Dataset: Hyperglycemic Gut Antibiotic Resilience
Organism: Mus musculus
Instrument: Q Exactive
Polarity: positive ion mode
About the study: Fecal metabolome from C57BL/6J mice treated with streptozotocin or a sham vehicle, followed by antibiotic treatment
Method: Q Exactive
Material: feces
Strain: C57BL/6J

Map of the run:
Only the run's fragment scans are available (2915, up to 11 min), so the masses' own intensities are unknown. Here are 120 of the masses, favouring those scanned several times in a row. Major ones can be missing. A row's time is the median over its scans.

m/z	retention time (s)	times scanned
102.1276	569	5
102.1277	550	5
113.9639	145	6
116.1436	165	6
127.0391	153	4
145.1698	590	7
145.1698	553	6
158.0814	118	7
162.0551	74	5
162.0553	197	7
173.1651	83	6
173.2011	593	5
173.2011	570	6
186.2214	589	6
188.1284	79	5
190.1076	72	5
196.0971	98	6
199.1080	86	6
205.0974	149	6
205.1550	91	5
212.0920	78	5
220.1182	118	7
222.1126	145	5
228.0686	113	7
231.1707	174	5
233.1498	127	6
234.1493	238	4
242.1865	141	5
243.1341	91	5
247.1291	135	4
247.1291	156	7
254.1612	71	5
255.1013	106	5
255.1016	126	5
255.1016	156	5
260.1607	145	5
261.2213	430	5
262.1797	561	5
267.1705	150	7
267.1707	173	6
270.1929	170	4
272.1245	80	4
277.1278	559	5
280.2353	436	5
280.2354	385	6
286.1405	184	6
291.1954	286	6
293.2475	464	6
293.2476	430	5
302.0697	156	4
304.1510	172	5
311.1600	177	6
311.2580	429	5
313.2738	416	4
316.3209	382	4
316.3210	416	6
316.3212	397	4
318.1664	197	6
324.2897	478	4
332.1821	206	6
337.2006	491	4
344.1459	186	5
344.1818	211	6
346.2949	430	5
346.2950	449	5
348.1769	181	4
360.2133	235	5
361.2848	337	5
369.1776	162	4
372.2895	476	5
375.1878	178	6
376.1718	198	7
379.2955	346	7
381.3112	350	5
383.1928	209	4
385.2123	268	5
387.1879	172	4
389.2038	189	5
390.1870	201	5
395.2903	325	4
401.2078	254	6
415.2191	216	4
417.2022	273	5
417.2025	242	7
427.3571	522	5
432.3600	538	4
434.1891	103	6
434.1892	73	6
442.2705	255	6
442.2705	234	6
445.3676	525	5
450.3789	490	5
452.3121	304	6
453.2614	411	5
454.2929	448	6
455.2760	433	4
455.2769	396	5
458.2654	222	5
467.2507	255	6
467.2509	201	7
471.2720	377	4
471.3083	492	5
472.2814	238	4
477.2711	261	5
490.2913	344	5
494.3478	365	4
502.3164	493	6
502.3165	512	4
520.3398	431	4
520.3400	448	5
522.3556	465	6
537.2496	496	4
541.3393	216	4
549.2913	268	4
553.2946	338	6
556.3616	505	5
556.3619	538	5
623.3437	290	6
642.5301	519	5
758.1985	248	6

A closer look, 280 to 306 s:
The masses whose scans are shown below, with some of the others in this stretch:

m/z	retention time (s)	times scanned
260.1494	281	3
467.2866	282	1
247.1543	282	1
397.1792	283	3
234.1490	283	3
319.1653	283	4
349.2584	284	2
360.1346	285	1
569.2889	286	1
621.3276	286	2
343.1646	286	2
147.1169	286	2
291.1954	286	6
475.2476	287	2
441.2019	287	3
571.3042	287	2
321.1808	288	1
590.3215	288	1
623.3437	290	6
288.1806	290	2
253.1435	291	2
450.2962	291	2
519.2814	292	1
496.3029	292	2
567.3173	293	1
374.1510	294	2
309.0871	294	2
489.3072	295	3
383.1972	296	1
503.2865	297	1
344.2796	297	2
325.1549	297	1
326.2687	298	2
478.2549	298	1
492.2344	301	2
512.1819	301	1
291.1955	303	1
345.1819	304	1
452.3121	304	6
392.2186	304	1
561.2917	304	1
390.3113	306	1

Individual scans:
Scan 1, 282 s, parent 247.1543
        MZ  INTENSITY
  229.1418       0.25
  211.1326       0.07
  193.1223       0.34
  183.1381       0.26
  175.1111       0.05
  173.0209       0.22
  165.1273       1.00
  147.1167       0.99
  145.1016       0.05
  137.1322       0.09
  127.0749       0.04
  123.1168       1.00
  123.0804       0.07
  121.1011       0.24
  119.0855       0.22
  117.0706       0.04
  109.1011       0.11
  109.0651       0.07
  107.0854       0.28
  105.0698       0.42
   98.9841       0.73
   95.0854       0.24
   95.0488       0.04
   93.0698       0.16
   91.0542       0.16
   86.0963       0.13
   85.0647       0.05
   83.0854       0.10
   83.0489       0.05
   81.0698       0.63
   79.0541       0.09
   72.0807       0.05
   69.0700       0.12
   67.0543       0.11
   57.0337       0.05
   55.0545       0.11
Mass differences fit 3 H2O to 193.1223, CH2O2 + H2O to 183.1381. Small ions: 137.1322 C10H17+, 123.1168 C9H15+, 109.1011 C8H13+, 95.0854 C7H11+, 86.0963 C5H12N+, 83.0854 C6H11+, 83.0489 C5H7O+, 81.0698 C6H9+, 69.0700 C5H9+, 67.0543 C5H7+, 57.0337 C3H5O+, 55.0545 C4H7+.

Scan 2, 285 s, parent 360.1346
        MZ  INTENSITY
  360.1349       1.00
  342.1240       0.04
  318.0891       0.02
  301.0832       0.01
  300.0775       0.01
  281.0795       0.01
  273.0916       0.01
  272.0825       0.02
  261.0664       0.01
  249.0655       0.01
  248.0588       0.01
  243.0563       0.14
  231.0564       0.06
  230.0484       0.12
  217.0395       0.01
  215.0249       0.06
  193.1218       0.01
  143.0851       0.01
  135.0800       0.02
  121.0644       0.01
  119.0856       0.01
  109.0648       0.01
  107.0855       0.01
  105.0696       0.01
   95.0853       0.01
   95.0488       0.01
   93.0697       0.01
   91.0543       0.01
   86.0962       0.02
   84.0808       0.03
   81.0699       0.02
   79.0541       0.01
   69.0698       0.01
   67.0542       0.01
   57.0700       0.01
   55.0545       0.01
Best ion formula, uncertain: C18H19FN3O4+.
Assigned peaks: 55.0545 = C4H7+ | 57.0700 = C4H9+ | 67.0542 = C5H7+ | 69.0698 = C5H9+ | 79.0541 = C6H7+ | 81.0699 = C6H9+ | 84.0808 = C5H10N+ | 86.0962 = C5H12N+ | 91.0543 = C7H7+ | 93.0697 = C7H9+ | 95.0488 = C6H7O+ | 95.0853 = C7H11+ | 105.0696 = C8H9+ | 107.0855 = C8H11+ | 109.0648 = C7H9O+ | 119.0856 = C9H11+ | 121.0644 = C8H9O+ | 135.0800 = C9H11O+ | 143.0851 = C11H11+ | 193.1218 = C12H17O2+ | 231.0564 = C12H8FN2O2+ | 249.0655 = C15H9N2O2+ | 273.0916 = C16H14FO3+ (C2H5N3O lost) | 300.0775 = C15H11FN3O3+ (C3H8O lost) | 318.0891 = C15H13FN3O4+ (C3H6 lost) | 342.1240 = C18H17FN3O3+ (H2O lost) | 360.1349 = C18H19FN3O4+ (precursor)
Candidates for C18H18FN3O4 [M+H]+, with the chance of each: O=CN1CCN(c2cc3c(cc2F)c(=O)c(C(=O)O)cn3C2CC2)CC1 (0.10) | O=C1CCN(c2cc3c(cc2F)c(=O)c(C(=O)O)cn3C2CC2)CCN1 (0.07) | CN1CCN(c2cc3c(cc2F)c(=O)c(C(=O)O)cn3C2CC2)CC1=O (0.05) | not listed (0.78)

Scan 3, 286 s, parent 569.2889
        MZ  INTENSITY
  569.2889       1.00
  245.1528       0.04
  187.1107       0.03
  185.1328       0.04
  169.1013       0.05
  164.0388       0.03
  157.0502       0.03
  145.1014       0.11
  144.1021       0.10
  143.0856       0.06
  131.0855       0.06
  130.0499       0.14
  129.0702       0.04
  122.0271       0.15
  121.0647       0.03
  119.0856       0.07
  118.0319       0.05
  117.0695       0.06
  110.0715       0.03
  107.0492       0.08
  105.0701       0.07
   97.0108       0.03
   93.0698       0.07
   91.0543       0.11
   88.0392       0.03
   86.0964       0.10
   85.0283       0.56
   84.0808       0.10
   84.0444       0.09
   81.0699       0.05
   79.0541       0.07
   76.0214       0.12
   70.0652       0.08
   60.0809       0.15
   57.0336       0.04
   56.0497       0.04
Small ions: 169.1013 C13H13+, 145.1014 C11H13+, 144.1021 C7H14NO2+, 143.0856 C11H11+, 131.0855 C10H11+, 130.0499 C5H8NO3+, 129.0702 C10H9+, 121.0647 C8H9O+, 119.0856 C9H11+, 117.0695 C9H9+, 107.0492 C7H7O+, 105.0701 C8H9+, 93.0698 C7H9+, 91.0543 C7H7+, 88.0392 C3H6NO2+, 86.0964 C5H12N+, 85.0283 C4H5O2+, 84.0808 C5H10N+, 84.0444 C4H6NO+, 81.0699 C6H9+, 79.0541 C6H7+, 70.0652 C4H8N+, 60.0809 C3H10N+, 57.0336 C3H5O+, 56.0497 C3H6N+. Formula candidates: C28H45N2O8S+ 0.38.

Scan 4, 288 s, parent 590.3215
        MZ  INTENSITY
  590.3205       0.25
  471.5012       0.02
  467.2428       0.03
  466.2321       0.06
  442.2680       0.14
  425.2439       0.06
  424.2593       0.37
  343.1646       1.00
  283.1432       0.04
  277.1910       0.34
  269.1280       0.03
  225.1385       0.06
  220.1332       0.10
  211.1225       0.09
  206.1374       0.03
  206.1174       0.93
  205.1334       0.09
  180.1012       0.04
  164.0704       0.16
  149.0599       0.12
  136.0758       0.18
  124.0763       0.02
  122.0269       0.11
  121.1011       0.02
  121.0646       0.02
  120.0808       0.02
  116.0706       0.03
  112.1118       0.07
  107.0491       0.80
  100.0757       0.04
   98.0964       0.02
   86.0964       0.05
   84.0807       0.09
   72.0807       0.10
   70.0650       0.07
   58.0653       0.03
Small ions: 136.0758 C8H10NO+, 112.1118 C7H14N+, 107.0491 C7H7O+, 86.0964 C5H12N+, 84.0807 C5H10N+, 72.0807 C4H10N+, 70.0650 C4H8N+.

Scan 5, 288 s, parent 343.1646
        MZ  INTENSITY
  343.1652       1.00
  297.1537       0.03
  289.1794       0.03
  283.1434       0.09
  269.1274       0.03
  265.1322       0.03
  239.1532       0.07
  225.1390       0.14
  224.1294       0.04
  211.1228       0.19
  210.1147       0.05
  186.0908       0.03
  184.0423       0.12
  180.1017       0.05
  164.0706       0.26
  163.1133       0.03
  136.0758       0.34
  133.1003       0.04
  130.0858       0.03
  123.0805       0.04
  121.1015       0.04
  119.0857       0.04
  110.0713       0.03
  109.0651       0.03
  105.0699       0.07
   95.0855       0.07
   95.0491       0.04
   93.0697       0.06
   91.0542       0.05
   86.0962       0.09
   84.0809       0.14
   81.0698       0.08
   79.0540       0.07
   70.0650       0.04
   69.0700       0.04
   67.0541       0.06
Best ion formula, uncertain: C19H23N2O4+. May be an in-source fragment.
Assigned peaks: 67.0541 = C5H7+ | 69.0700 = C5H9+ | 70.0650 = C4H8N+ | 79.0540 = C6H7+ | 81.0698 = C6H9+ | 84.0809 = C5H10N+ | 86.0962 = C5H12N+ | 91.0542 = C7H7+ | 93.0697 = C7H9+ | 95.0491 = C6H7O+ | 95.0855 = C7H11+ | 105.0699 = C8H9+ | 109.0651 = C7H9O+ | 119.0857 = C9H11+ | 121.1015 = C9H13+ | 123.0805 = C8H11O+ | 130.0858 = C6H12NO2+ | 133.1003 = C10H13+ | 136.0758 = C8H10NO+ | 164.0706 = C9H10NO2+ | 180.1017 = C10H14NO2+ | 186.0908 = C12H12NO+ | 210.1147 = C14H14N2+• | 211.1228 = C14H15N2+ | 225.1390 = C15H17N2+ | 239.1532 = C16H19N2+ | 265.1322 = C17H17N2O+ (C2H6O3 lost) | 269.1274 = C16H17N2O2+ (C3H6O2 lost) | 283.1434 = C17H19N2O2+ (C2H4O2 lost) | 343.1652 = C19H23N2O4+ (precursor)

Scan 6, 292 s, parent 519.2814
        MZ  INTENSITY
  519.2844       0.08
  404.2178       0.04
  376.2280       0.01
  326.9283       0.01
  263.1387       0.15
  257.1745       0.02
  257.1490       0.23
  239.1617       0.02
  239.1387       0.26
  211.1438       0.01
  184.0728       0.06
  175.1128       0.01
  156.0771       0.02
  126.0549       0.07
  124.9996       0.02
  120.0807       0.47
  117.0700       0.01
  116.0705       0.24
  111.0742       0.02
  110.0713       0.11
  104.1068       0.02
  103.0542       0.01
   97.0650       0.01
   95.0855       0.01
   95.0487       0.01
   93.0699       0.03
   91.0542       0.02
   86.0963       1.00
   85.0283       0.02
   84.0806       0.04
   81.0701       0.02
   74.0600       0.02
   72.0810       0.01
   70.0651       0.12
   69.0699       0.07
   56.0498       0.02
C26H39N4O7+; most likely C26H38N4O7 as [M+H]+. No structure assigned.
Assigned peaks: 69.0699 = C5H9+ | 70.0651 = C4H8N+ | 86.0963 = C5H12N+ | 110.0713 = C5H8N3+ | 116.0705 = C5H10NO2+ | 120.0807 = C8H10N+ | 126.0549 = C6H8NO2+ | 239.1387 = C12H19N2O3+ | 257.1490 = C12H21N2O4+ | 263.1387 = C14H19N2O3+ | 519.2844 = C26H39N4O7+ (precursor)
Candidates for C26H38N4O7 [M+H]+, with the chance of each: CCC(C)C(NC(=O)C(NC(C)=O)C(C)O)C(=O)NC(Cc1ccccc1)C(=O)N1CCCC1C(=O)O (in silico) (0.12) | not listed (0.88)

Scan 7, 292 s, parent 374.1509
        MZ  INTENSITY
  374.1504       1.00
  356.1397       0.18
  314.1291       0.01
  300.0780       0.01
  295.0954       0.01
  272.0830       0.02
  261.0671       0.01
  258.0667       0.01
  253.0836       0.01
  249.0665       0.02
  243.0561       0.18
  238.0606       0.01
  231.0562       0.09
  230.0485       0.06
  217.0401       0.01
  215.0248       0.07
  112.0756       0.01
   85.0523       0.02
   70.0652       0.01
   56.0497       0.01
Likely N-acetylciprofloxacin, CC(=O)N1CCN(c2cc3c(cc2F)c(=O)c(C(=O)O)cn3C2CC2)CC1 (C19H20FN3O4, [M+H]+).
Assigned peaks: 112.0756 = C6H10NO+ | 217.0401 = C11H6FN2O2+ | 230.0485 = C12H7FN2O2+• | 231.0562 = C12H8FN2O2+ | 249.0665 = C12H10FN2O3+ | 261.0671 = C13H10FN2O3+ | 272.0830 = C14H11FN3O2+ | 295.0954 = C18H15O4+ (CH6FN3 lost) | 314.1291 = C17H17FN3O2+ (C2H4O2 lost) | 356.1397 = C19H19FN3O3+ (H2O lost) | 374.1504 = C19H21FN3O4+ (precursor)
Candidates for C19H20FN3O4 [M+H]+, with the chance of each: N-acetylciprofloxacin, CC(=O)N1CCN(c2cc3c(cc2F)c(=O)c(C(=O)O)cn3C2CC2)CC1 (0.74) | not listed (0.26)

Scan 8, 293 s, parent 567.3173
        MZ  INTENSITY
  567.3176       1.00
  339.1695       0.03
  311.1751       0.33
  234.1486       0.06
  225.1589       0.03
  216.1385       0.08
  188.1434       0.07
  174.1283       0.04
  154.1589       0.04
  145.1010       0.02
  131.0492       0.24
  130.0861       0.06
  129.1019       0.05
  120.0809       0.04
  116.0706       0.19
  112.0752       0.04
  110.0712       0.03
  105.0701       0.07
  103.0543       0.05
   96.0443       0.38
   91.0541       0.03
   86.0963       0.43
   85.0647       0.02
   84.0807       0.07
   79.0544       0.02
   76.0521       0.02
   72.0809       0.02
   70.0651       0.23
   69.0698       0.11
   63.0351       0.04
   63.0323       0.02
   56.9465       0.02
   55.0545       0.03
Small ions: 174.1283 C12H16N+, 154.1589 C10H20N+, 130.0861 C6H12NO2+, 120.0809 C8H10N+, 116.0706 C5H10NO2+, 110.0712 C5H8N3+, 105.0701 C8H9+, 103.0543 C8H7+, 96.0443 C5H6NO+, 91.0541 C7H7+, 86.0963 C5H12N+, 85.0647 C5H9O+, 84.0807 C5H10N+, 79.0544 C6H7+, 72.0809 C4H10N+, 70.0651 C4H8N+, 69.0698 C5H9+, 55.0545 C4H7+. Formula candidates: C31H43N4O6+ 0.09.

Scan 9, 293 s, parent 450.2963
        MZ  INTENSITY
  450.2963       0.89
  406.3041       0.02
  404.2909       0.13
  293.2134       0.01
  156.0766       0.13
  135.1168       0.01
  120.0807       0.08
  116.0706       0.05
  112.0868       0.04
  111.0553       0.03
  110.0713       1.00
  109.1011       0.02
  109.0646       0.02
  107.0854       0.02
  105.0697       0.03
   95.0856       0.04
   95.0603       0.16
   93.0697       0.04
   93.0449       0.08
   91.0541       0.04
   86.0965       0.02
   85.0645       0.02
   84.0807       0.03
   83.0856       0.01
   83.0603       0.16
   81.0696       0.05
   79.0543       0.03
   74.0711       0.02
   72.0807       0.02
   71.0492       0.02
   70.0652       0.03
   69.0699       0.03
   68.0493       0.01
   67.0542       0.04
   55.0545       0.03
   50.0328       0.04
C24H40N3O5+; most likely C24H39N3O5 as [M+H]+. No structure assigned.
Assigned peaks: 81.0696 = C6H9+ | 83.0603 = C4H7N2+ | 93.0449 = C5H5N2+ | 95.0603 = C5H7N2+ | 110.0713 = C5H8N3+ | 112.0868 = C5H10N3+ | 116.0706 = C5H10NO2+ | 120.0807 = C8H10N+ | 156.0766 = C6H10N3O2+ | 404.2909 = C23H38N3O3+ (CH2O2 lost) | 450.2963 = C24H40N3O5+ (precursor)

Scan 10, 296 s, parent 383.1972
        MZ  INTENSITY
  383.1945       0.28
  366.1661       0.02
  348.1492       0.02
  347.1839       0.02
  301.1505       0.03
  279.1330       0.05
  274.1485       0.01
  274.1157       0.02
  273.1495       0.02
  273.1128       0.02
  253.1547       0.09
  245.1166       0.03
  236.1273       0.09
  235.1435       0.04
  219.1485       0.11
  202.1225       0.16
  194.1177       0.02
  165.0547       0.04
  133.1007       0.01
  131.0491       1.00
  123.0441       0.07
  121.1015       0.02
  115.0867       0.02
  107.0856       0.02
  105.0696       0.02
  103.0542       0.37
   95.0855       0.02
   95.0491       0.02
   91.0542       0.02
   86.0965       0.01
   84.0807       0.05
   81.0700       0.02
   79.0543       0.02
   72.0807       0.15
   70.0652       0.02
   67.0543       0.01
C22H27N2O4+; most likely C22H26N2O4 as [M+H]+. No structure assigned.
Assigned peaks: 72.0807 = C4H10N+ | 84.0807 = C5H10N+ | 103.0542 = C8H7+ | 123.0441 = C7H7O2+ | 131.0491 = C9H7O+ | 165.0547 = C9H9O3+ | 202.1225 = C13H16NO+ | 219.1485 = C13H19N2O+ | 236.1273 = C13H18NO3+ | 253.1547 = C13H21N2O3+ | 279.1330 = C14H19N2O4+ | 383.1945 = C22H27N2O4+ (precursor)
Candidates for C22H26N2O4 [M+H]+, with the chance of each: O=C(C=Cc1ccccc1)NCCCCNC(=O)CCc1ccc(O)c(O)c1 (in silico) (0.19) | not listed (0.81)

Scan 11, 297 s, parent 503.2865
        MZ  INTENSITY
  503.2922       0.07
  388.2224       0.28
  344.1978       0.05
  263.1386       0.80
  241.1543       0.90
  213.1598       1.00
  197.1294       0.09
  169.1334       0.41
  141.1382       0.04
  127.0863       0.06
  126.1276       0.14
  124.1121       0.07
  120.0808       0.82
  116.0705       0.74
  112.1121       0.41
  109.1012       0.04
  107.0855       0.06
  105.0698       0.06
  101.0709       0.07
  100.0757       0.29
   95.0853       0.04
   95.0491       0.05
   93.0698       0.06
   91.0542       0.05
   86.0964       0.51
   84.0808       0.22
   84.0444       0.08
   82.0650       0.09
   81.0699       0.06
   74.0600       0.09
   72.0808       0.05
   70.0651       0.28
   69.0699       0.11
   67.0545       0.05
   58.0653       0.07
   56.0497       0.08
The ion is C26H39N4O6+.
Assigned peaks: 56.0497 = C3H6N+ | 58.0653 = C3H8N+ | 67.0545 = C5H7+ | 69.0699 = C5H9+ | 70.0651 = C4H8N+ | 72.0808 = C4H10N+ | 74.0600 = C3H8NO+ | 81.0699 = C6H9+ | 82.0650 = C5H8N+ | 84.0444 = C4H6NO+ | 84.0808 = C5H10N+ | 86.0964 = C5H12N+ | 91.0542 = C7H7+ | 93.0698 = C7H9+ | 95.0491 = C6H7O+ | 100.0757 = C5H10NO+ | 101.0709 = C4H9N2O+ | 105.0698 = C8H9+ | 107.0855 = C8H11+ | 109.1012 = C8H13+ | 112.1121 = C7H14N+ | 116.0705 = C5H10NO2+ | 120.0808 = C8H10N+ | 124.1121 = C8H14N+ | 126.1276 = C8H16N+ | 127.0863 = C6H11N2O+ | 141.1382 = C8H17N2+ | 169.1334 = C9H17N2O+ | 213.1598 = C11H21N2O2+ | 241.1543 = C12H21N2O3+ | 263.1386 = C14H19N2O3+ | 344.1978 = C19H26N3O3+ | 388.2224 = C21H30N3O4+ | 503.2922 = C26H39N4O6+ (precursor)

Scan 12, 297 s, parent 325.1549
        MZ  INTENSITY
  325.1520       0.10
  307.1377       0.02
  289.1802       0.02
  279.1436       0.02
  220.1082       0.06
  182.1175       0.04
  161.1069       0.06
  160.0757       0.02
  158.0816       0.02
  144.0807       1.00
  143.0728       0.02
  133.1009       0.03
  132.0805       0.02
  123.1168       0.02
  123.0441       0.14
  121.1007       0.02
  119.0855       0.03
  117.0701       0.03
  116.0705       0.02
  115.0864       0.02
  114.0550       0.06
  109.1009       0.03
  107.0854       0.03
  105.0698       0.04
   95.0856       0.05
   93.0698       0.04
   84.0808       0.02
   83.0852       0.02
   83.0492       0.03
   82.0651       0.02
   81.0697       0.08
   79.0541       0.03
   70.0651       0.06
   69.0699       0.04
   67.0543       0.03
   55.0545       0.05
C19H21N2O3+; most likely C19H20N2O3 as [M+H]+. No structure assigned.
Assigned peaks: 55.0545 = C4H7+ | 69.0699 = C5H9+ | 70.0651 = C4H8N+ | 81.0697 = C6H9+ | 93.0698 = C7H9+ | 95.0856 = C7H11+ | 114.0550 = C5H8NO2+ | 123.0441 = C7H7O2+ | 144.0807 = C10H10N+ | 161.1069 = C10H13N2+ | 325.1520 = C19H21N2O3+ (precursor)
Candidates for C19H20N2O3 [M+H]+, with the chance of each: O=C(CCc1ccc(O)c(O)c1)NCCc1c[nH]c2ccccc12 (in silico) (0.21) | not listed (0.79)

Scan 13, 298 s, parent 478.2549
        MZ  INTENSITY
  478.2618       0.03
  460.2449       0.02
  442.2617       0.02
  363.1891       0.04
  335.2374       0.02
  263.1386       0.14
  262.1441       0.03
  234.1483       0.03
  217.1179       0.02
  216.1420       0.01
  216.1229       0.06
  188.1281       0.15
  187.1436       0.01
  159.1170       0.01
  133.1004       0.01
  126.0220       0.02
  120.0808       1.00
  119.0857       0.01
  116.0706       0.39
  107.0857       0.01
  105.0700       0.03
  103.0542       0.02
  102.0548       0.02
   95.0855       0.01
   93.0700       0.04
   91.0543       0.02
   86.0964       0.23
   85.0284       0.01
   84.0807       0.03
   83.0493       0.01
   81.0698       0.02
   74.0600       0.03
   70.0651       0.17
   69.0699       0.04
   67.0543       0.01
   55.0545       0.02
C24H36N3O7+; most likely C24H35N3O7 as [M+H]+. No structure assigned. Class: Carboxylic acids and derivatives.
Assigned peaks: 70.0651 = C4H8N+ | 86.0964 = C5H12N+ | 93.0700 = C7H9+ | 116.0706 = C5H10NO2+ | 120.0808 = C8H10N+ | 188.1281 = C9H18NO3+ | 216.1229 = C10H18NO4+ | 263.1386 = C14H19N2O3+

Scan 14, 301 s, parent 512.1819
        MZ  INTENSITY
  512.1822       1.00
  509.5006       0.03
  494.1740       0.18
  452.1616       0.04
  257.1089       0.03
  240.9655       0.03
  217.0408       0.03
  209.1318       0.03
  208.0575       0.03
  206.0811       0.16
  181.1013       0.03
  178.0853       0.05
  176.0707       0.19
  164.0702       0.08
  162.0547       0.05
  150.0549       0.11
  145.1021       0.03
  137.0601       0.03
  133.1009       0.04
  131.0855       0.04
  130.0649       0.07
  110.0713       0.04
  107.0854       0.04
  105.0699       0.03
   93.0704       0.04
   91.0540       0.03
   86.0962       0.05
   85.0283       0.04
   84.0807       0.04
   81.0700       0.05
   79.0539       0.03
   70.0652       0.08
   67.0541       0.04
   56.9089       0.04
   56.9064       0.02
Level 4: C27H22FN7O3 | [M+H]+.
Assigned peaks: 67.0541 = C5H7+ | 70.0652 = C4H8N+ | 79.0539 = C6H7+ | 81.0700 = C6H9+ | 84.0807 = C5H10N+ | 85.0283 = C4H5O2+ | 86.0962 = C5H12N+ | 91.0540 = C7H7+ | 105.0699 = C8H9+ | 107.0854 = C8H11+ | 110.0713 = C5H8N3+ | 130.0649 = C9H8N+ | 131.0855 = C10H11+ | 133.1009 = C10H13+ | 150.0549 = C8H8NO2+ | 162.0547 = C9H8NO2+ | 164.0702 = C9H10NO2+ | 206.0811 = C11H12NO3+ | 209.1318 = C16H17+ | 217.0408 = C11H6FN2O2+ | 257.1089 = C15H14FN2O+ | 452.1616 = C25H19FN7O+ (C2H4O2 lost) | 494.1740 = C27H21FN7O2+ (H2O lost) | 512.1822 = C27H23FN7O3+ (precursor)

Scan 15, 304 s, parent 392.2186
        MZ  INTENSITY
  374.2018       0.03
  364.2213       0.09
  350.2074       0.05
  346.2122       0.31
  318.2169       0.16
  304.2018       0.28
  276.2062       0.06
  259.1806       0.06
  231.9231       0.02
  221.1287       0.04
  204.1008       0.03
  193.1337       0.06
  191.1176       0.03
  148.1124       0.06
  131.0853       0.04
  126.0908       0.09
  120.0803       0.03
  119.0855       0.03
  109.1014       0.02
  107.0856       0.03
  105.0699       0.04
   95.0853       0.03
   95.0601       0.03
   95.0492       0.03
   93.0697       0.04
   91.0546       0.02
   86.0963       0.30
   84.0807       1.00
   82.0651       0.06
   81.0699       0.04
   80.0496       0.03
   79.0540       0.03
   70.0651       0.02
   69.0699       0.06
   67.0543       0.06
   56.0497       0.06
Best ion formula, uncertain: C20H30N3O5+.
Assigned peaks: 56.0497 = C3H6N+ | 67.0543 = C5H7+ | 69.0699 = C5H9+ | 82.0651 = C5H8N+ | 84.0807 = C5H10N+ | 86.0963 = C5H12N+ | 105.0699 = C8H9+ | 126.0908 = C7H12NO+ | 148.1124 = C10H14N+ | 193.1337 = C11H17N2O+ | 259.1806 = C16H23N2O+ | 276.2062 = C16H26N3O+ | 304.2018 = C17H26N3O2+ (C3H4O3 lost) | 318.2169 = C18H28N3O2+ (C2H2O3 lost) | 346.2122 = C19H28N3O3+ (CH2O2 lost) | 350.2074 = C18H28N3O4+ (C2H2O lost)

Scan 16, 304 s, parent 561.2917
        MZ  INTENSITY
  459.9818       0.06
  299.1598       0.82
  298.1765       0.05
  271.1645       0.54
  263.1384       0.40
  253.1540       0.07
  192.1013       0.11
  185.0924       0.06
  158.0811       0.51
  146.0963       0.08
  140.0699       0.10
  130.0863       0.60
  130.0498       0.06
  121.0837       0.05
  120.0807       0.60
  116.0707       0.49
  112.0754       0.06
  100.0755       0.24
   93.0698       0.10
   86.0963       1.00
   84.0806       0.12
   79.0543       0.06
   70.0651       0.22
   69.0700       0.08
Best ion formula, uncertain: C28H41N4O8+.
Assigned peaks: 69.0700 = C5H9+ | 70.0651 = C4H8N+ | 79.0543 = C6H7+ | 84.0806 = C5H10N+ | 86.0963 = C5H12N+ | 93.0698 = C7H9+ | 100.0755 = C5H10NO+ | 112.0754 = C6H10NO+ | 116.0707 = C5H10NO2+ | 120.0807 = C8H10N+ | 130.0498 = C5H8NO3+ | 130.0863 = C6H12NO2+ | 140.0699 = C7H10NO2+ | 146.0963 = C10H12N+ | 158.0811 = C7H12NO3+ | 185.0924 = C8H13N2O3+ | 192.1013 = C11H14NO2+ | 253.1540 = C13H21N2O3+ | 263.1384 = C14H19N2O3+ | 271.1645 = C13H23N2O4+ | 298.1765 = C14H24N3O4+ | 299.1598 = C14H23N2O5+

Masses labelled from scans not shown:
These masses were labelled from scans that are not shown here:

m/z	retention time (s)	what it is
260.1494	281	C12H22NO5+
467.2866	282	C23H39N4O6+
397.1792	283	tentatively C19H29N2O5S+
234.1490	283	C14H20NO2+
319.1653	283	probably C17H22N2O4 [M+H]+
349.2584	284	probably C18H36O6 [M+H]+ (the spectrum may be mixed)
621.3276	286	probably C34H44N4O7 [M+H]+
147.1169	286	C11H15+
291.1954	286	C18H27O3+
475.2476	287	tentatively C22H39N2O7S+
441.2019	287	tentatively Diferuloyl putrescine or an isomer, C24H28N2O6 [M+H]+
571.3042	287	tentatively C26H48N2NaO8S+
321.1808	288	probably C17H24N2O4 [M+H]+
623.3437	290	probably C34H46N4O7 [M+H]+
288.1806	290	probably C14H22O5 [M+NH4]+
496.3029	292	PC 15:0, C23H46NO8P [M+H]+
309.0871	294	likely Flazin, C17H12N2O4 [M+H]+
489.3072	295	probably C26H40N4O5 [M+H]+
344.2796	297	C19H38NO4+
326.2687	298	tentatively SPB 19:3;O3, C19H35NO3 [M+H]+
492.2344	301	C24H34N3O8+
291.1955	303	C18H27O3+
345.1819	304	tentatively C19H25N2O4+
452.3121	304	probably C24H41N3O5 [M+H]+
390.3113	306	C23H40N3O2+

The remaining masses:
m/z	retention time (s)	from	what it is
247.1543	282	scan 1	no label
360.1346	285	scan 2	tentatively C18H19FN3O4+
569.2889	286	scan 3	no label
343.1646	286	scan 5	tentatively C19H23N2O4+
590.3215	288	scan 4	no label
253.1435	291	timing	probably [M+H-H2O]+ of the molecule that gives 288.1806 (C14H22O5)
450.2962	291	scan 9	probably C24H39N3O5 [M+H]+
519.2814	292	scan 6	probably C26H38N4O7 [M+H]+
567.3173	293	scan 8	no label
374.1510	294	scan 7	likely N-acetylciprofloxacin, C19H20FN3O4 [M+H]+
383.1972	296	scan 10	probably C22H26N2O4 [M+H]+
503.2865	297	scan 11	C26H39N4O6+
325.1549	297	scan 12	probably C19H20N2O3 [M+H]+
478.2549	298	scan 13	probably C24H35N3O7 [M+H]+
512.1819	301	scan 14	probably C27H22FN7O3 [M+H]+
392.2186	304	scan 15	tentatively C20H30N3O5+
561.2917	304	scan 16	tentatively C28H41N4O8+

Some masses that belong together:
- At 290 s, 2 masses probably come from one molecule, C14H22O5: 288.1806 [M+NH4]+ and 253.1435 [M+H-H2O]+.